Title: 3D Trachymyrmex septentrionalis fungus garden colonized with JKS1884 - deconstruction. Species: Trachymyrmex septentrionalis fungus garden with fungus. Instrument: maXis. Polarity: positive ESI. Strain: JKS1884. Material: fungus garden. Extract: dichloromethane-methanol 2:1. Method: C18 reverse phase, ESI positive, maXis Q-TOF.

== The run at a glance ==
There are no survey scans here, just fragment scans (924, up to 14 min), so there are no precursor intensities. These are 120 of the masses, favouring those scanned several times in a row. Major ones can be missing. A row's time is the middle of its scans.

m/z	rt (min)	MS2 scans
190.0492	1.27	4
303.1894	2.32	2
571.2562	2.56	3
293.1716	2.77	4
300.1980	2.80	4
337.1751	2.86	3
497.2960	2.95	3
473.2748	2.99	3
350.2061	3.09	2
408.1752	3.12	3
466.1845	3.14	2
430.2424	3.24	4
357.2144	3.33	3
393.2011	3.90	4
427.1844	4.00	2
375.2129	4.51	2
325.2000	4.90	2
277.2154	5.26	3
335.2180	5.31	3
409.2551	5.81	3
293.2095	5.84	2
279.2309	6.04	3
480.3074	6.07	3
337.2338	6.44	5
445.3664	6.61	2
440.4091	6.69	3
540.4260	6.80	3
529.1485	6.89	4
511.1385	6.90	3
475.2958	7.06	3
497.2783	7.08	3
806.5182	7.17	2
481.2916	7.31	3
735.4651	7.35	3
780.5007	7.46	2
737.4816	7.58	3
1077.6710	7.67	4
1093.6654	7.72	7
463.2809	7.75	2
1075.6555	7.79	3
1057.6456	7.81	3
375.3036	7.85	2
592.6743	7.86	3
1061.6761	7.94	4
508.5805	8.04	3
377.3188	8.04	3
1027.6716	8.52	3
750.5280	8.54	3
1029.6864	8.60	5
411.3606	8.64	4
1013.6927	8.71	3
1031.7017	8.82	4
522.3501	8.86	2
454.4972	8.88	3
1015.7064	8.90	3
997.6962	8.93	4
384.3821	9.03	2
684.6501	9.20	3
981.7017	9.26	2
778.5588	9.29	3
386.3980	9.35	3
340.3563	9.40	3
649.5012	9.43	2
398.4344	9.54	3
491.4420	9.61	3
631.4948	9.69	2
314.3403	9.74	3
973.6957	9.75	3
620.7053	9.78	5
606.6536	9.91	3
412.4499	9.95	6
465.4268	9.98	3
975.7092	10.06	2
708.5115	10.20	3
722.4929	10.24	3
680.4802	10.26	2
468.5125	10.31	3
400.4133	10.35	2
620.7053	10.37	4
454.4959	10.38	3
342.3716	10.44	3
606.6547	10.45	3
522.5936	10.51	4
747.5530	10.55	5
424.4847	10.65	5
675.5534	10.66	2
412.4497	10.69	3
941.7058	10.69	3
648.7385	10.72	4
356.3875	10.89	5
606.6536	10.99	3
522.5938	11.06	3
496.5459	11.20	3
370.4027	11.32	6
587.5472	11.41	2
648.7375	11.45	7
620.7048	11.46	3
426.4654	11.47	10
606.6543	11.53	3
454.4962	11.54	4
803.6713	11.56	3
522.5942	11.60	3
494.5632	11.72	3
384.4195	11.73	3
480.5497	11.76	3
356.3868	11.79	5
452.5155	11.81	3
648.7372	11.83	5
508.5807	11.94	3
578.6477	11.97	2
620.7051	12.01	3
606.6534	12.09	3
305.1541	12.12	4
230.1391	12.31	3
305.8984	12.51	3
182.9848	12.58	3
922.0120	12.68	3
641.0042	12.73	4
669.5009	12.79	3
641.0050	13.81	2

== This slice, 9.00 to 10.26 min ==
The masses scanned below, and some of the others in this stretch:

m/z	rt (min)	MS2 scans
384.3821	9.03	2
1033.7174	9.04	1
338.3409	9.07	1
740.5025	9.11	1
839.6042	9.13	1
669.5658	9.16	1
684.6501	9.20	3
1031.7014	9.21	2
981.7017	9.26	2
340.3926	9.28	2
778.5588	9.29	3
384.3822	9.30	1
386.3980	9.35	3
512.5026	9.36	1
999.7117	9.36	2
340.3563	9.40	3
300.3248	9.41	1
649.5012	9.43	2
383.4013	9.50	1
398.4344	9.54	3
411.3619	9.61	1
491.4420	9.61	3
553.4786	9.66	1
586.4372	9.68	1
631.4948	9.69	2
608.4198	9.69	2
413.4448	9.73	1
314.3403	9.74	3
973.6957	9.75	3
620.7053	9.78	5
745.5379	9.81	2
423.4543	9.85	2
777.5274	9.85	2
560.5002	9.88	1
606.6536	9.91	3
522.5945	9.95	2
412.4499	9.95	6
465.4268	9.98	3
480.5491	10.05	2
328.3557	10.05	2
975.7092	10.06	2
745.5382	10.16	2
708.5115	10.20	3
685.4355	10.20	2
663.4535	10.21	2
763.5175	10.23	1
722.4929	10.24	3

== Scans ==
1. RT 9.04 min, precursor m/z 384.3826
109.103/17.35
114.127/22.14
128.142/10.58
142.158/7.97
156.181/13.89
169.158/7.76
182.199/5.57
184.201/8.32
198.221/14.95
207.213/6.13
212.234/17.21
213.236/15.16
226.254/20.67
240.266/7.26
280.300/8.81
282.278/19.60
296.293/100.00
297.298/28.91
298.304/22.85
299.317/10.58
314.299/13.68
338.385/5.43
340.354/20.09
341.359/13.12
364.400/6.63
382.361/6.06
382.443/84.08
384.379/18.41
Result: Ion formula C24H50NO2+; adduct and structure open. A better scan would help confirm this.

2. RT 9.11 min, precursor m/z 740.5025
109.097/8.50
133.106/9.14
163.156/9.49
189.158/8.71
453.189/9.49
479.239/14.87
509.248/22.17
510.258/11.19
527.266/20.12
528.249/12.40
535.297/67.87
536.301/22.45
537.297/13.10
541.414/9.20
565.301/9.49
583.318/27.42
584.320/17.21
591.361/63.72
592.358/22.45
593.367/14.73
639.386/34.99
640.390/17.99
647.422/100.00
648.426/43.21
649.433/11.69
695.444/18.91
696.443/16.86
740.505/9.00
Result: Precursor loses C2H7N to 695.444. Fragments with one fitting formula: 163.156 C6H19N4O+.

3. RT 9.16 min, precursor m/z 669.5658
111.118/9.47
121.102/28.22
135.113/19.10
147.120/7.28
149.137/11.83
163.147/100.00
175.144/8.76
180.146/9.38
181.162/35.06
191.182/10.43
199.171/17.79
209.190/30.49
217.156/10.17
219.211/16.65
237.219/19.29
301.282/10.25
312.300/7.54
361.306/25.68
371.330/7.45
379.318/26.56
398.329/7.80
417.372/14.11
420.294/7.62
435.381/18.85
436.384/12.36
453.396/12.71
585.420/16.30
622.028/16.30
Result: Best ion formula, uncertain: C40H77O7+. (p = 0.80).
Annotated peaks:
  m/z 435.381 C28H51O3+
  m/z 379.318 C24H43O3+
  m/z 237.219 C16H29O+
  m/z 219.211 C16H27+
  m/z 209.190 C14H25O+
  m/z 163.147 C12H19+
  m/z 121.102 C9H13+

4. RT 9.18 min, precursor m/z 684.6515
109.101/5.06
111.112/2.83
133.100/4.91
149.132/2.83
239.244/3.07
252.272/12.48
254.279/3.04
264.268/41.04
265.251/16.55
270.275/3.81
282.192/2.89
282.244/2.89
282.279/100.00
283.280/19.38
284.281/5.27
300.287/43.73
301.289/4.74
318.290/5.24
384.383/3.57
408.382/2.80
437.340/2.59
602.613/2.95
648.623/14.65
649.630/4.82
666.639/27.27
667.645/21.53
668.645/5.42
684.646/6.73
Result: A weak lead: Cer 42:0;O4, C42H85NO5, [M+H]+. (p = 0.52).
Annotated peaks:
  m/z 684.646 C42H86NO5+ (precursor)
  m/z 666.639 C42H84NO4+ (loss of H2O)
  m/z 648.623 C42H82NO3+ (loss of 2 H2O)
  m/z 300.287 C18H38NO2+
  m/z 282.279 C18H36NO+
  m/z 265.251 C18H33O+
  m/z 264.268 C18H34N+
  m/z 109.101 C8H13+

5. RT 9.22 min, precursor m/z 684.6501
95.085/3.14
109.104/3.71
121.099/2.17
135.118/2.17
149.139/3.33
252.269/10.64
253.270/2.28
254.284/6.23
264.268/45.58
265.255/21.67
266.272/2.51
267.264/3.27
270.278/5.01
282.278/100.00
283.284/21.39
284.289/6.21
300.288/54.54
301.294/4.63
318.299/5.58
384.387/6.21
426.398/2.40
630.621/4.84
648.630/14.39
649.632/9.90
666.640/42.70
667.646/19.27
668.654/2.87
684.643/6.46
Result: A weak lead: Cer 42:0;O4, C42H85NO5, [M+H]+. (p = 0.53).
Annotated peaks:
  m/z 684.643 C42H86NO5+ (precursor)
  m/z 666.640 C42H84NO4+ (loss of H2O)
  m/z 648.630 C42H82NO3+ (loss of 2 H2O)
  m/z 318.299 C18H40NO3+
  m/z 300.288 C18H38NO2+
  m/z 282.278 C18H36NO+
  m/z 270.278 C17H36NO+
  m/z 264.268 C18H34N+
  m/z 254.284 C17H36N+
  m/z 252.269 C17H34N+

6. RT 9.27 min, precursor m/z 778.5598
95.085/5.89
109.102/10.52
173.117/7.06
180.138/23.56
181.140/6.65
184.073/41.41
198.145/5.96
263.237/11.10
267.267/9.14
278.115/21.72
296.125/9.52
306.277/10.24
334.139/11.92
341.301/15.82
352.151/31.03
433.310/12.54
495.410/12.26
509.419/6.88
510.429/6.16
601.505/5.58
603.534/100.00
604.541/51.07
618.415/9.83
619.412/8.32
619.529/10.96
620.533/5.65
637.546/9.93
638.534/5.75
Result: Best ion formula, uncertain: C41H81NO10P+. (p = 0.86). Likely class: Glycerophospholipids. A better scan would help confirm this.
Annotated peaks:
  m/z 638.534 C38H72NO6+
  m/z 620.533 C35H75NO5P+
  m/z 619.529 C39H71O5+
  m/z 604.541 C35H75NO4P+
  m/z 603.534 C39H71O4+
  m/z 509.419 C31H57O5+
  m/z 334.139 C14H25NO6P+
  m/z 306.277 C20H36NO+
  m/z 296.125 C11H23NO6P+
  m/z 278.115 C11H21NO5P+
  m/z 267.267 C18H35O+
  m/z 263.237 C18H31O+
  m/z 184.073 C5H15NO4P+
  m/z 180.138 C11H18NO+
  m/z 173.117 C9H17O3+
  m/z 95.085 C7H11+

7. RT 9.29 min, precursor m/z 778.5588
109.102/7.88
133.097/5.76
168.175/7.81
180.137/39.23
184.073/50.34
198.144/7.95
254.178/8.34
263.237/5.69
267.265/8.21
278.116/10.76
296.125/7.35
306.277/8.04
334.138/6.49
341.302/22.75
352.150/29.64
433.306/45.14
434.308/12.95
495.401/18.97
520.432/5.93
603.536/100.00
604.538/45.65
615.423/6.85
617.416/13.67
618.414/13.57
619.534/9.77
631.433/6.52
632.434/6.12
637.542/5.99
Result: Best ion formula, uncertain: C41H81NO10P+. (p = 0.88).
Annotated peaks:
  m/z 631.433 C34H64O8P+
  m/z 618.414 C32H61NO8P+
  m/z 617.416 C33H62O8P+
  m/z 615.423 C30H64O10P+
  m/z 520.432 C32H58NO4+
  m/z 495.401 C30H55O5+
  m/z 433.306 C23H46O5P+
  m/z 352.150 C14H27NO7P+
  m/z 341.302 C21H41O3+
  m/z 306.277 C20H36NO+
  m/z 296.125 C11H23NO6P+
  m/z 278.116 C18H16NO2+
  m/z 263.237 C18H31O+
  m/z 184.073 C5H15NO4P+
  m/z 180.137 C11H18NO+

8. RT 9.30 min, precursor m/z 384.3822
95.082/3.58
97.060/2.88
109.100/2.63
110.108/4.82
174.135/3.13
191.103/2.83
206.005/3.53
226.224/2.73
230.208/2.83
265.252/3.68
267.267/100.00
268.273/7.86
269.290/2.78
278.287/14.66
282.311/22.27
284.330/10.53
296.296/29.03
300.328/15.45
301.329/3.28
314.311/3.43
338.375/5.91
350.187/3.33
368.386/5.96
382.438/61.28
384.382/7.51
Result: Best ion formula, uncertain: C24H50NO2+. A better scan would help confirm this.

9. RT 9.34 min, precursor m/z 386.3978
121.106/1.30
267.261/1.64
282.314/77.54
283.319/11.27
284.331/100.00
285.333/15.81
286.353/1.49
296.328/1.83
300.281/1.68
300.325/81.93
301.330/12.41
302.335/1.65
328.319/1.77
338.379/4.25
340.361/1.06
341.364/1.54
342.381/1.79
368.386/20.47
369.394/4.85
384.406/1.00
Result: Ion C24H52NO2+, likely [M+H]+ of C24H51NO2; structure open. (p = 0.72).
Annotated peaks:
  m/z 368.386 C24H50NO+ (loss of H2O)
  m/z 338.379 C23H48N+ (loss of CH4O2)
  m/z 300.325 C19H42NO+ (loss of C5H10O)
  m/z 284.331 C19H42N+
  m/z 282.314 C19H40N+

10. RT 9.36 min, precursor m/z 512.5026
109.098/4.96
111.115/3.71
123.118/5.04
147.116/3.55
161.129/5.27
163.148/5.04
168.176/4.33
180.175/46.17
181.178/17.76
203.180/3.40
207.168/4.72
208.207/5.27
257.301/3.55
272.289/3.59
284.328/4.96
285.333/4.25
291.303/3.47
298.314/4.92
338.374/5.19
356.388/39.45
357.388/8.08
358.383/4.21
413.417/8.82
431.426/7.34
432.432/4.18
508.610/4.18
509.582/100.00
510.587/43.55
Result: Best ion formula, uncertain: C32H66NO3+. Some main peaks are unassigned, so the spectrum may be mixed.

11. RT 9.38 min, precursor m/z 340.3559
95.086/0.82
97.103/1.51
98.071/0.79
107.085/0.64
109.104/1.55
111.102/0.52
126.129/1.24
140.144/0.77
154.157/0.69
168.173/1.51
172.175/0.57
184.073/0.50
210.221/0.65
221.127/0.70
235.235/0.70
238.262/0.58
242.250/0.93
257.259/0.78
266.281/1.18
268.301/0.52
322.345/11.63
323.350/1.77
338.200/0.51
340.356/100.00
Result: Best ion formula, uncertain: C22H46NO+. (p = 0.87).
Annotated peaks:
  m/z 340.356 C22H46NO+ (precursor)
  m/z 322.345 C22H44N+ (loss of H2O)
  m/z 210.221 C14H28N+
  m/z 140.144 C9H18N+
  m/z 107.085 C8H11+

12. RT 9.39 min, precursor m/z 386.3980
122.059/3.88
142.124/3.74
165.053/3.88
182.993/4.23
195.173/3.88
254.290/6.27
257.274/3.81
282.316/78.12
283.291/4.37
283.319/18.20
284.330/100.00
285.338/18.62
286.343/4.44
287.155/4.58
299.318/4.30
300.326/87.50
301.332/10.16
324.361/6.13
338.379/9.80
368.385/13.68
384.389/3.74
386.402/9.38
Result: Ion C24H52NO2+, likely [M+H]+ of C24H51NO2; structure open. (p = 0.71).
Annotated peaks:
  m/z 386.402 C24H52NO2+ (precursor)
  m/z 368.385 C24H50NO+ (loss of H2O)
  m/z 338.379 C23H48N+ (loss of CH4O2)
  m/z 324.361 C22H46N+ (loss of C2H6O2)
  m/z 300.326 C19H42NO+ (loss of C5H10O)
  m/z 284.330 C19H42N+
  m/z 282.316 C19H40N+

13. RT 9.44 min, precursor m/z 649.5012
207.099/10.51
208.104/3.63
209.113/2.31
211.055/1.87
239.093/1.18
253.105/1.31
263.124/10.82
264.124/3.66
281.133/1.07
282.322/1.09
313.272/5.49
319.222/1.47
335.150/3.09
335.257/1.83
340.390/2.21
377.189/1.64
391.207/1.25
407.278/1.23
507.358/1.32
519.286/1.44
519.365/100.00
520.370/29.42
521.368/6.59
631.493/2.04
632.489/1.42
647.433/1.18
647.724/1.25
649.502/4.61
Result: Best ion formula, uncertain: C37H70NaO7+. A better scan would help confirm this. (p = 0.75).
Annotated peaks:
  m/z 649.502 C37H70NaO7+ (precursor)
  m/z 519.365 C29H52NaO6+
  m/z 313.272 C19H37O3+
  m/z 263.124 C13H20NaO4+
  m/z 207.099 C10H16NaO3+

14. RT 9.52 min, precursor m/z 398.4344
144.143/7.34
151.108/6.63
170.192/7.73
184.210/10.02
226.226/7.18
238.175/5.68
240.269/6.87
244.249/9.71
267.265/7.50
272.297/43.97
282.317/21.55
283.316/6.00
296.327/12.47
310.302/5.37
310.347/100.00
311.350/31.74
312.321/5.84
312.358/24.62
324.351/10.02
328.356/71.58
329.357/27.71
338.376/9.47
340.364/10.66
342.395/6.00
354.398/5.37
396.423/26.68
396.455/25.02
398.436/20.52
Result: Best ion formula, uncertain: C26H56NO+.

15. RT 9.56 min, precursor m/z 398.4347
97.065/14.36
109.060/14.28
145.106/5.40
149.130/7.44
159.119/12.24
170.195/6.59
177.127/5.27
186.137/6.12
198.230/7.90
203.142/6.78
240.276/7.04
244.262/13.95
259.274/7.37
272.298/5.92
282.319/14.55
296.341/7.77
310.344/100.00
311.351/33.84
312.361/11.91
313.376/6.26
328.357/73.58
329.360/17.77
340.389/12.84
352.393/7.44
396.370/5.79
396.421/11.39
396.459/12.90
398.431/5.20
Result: Best ion formula, uncertain: C26H56NO+.

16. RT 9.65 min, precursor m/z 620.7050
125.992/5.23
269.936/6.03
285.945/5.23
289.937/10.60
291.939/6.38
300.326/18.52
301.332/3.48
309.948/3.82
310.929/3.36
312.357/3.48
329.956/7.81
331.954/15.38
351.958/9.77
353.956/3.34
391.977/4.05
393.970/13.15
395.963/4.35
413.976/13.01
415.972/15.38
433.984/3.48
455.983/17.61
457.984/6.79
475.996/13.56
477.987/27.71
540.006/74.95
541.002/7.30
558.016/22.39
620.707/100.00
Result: Likely inorganic or metal-containing ion. (p = 0.80)

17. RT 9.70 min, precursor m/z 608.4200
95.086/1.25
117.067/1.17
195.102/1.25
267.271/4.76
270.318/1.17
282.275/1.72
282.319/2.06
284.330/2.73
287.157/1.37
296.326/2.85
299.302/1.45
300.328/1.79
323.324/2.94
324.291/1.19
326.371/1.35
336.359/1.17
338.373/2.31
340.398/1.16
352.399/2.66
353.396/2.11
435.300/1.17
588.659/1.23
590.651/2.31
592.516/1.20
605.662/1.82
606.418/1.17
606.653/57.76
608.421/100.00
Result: Best ion formula, uncertain: C36H60NNaO3P+. Another ion of the same compound would help confirm this.

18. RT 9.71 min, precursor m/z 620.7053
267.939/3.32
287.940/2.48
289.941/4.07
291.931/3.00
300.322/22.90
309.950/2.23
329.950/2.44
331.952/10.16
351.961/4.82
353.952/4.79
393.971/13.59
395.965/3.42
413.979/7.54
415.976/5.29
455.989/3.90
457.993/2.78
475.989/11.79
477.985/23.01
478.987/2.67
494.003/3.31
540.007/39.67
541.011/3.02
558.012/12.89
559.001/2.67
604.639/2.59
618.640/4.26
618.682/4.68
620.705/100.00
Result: Likely inorganic or metal-containing ion. (p = 0.80)

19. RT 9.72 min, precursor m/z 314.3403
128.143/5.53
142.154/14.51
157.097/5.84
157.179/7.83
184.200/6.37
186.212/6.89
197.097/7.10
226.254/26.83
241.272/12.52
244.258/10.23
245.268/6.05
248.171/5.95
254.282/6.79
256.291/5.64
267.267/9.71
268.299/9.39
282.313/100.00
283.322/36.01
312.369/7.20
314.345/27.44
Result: Precursor loses CH4O to 282.313. Fragments with one fitting formula: 128.143 C8H18N+. Candidate ion formulas, none certain: C20H44NO+, score 0.47.

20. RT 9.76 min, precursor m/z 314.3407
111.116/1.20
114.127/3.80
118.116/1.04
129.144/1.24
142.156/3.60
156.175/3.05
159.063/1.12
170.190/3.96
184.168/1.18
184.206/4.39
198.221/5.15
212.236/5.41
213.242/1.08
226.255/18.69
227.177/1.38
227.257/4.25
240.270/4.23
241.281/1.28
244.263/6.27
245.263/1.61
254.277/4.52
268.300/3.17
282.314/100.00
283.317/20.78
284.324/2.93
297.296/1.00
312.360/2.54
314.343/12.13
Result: Ion C20H44NO+, likely [M+H]+ of C20H43NO; structure open. (p = 0.92).
Annotated peaks:
  m/z 314.343 C20H44NO+ (precursor)
  m/z 282.314 C19H40N+ (loss of CH4O)
  m/z 244.263 C15H34NO+ (loss of C5H10)
  m/z 212.236 C14H30N+
  m/z 198.221 C13H28N+
  m/z 184.206 C12H26N+

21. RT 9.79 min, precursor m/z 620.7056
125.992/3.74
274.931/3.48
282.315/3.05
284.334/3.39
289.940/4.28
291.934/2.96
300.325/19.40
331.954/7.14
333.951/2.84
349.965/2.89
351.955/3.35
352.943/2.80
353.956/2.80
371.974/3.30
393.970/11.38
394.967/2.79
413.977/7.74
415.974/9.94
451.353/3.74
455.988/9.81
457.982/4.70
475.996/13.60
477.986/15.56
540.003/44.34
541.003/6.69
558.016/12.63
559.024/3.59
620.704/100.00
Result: Likely inorganic or metal-containing ion. (p = 0.80)

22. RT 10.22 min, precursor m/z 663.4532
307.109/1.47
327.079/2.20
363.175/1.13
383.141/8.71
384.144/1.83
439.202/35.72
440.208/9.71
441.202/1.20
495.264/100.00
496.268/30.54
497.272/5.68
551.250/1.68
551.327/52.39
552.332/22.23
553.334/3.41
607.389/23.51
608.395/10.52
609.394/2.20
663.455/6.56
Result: Putatively Tris(2,4-di-tert-butylphenyl)phosphate (C42H63O4P, [M+H]+): CC(C)(C)c1ccc(OP(=O)(Oc2ccc(C(C)(C)C)cc2C(C)(C)C)Oc2ccc(C(C)(C)C)cc2C(C)(C)C)c(C(C)(C)C)c1.
Annotated peaks:
  m/z 663.455 C42H64O4P+ (precursor)
  m/z 607.389 C38H56O4P+ (loss of C4H8)
  m/z 551.327 C34H48O4P+
  m/z 495.264 C30H40O4P+
  m/z 439.202 C26H32O4P+
  m/z 383.141 C22H24O4P+

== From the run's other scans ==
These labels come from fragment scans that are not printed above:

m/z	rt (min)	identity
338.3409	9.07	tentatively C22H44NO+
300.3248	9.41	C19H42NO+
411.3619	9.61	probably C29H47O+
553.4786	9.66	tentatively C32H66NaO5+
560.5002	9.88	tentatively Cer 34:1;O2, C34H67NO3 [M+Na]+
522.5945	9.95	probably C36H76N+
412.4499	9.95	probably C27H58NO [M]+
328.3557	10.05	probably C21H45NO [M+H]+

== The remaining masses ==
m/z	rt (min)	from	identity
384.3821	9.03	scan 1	probably C24H50NO2+
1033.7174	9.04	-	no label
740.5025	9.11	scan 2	no label
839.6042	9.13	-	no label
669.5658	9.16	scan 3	tentatively C40H77O7+
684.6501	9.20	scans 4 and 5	tentatively Cer 42:0;O4, C42H85NO5 [M+H]+
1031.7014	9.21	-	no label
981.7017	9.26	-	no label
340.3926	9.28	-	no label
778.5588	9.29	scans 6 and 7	tentatively C41H81NO10P+
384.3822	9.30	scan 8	tentatively C24H50NO2+
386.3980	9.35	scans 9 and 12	probably C24H51NO2 [M+H]+
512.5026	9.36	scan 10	tentatively C32H66NO3+ (the spectrum may be mixed)
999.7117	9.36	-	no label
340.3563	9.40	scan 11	tentatively C22H46NO+
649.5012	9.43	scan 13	tentatively C37H70NaO7+
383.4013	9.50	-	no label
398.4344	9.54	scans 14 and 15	tentatively C26H56NO+
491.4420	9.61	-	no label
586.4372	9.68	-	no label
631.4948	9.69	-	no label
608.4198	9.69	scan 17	tentatively C36H60NNaO3P+
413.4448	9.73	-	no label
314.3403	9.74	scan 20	probably C20H43NO [M+H]+
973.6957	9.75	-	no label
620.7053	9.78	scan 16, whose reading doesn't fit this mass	no label
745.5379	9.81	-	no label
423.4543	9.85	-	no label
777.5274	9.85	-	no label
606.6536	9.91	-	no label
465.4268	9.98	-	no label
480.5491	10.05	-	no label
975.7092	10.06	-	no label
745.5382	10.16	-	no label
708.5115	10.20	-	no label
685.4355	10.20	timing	probably [M+Na]+ of the molecule that gives 663.4535 (putatively Tris(2,4-di-tert-butylphenyl)phosphate), usually a lab contaminant
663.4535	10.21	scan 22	putatively Tris(2,4-di-tert-butylphenyl)phosphate, C42H63O4P [M+H]+, usually a lab contaminant
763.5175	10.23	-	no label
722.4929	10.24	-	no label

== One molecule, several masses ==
- At 10.21 min, 2 masses probably come from one molecule, putatively Tris(2,4-di-tert-butylphenyl)phosphate (C42H63O4P), usually a lab contaminant: 663.4535 [M+H]+ and 685.4355 [M+Na]+.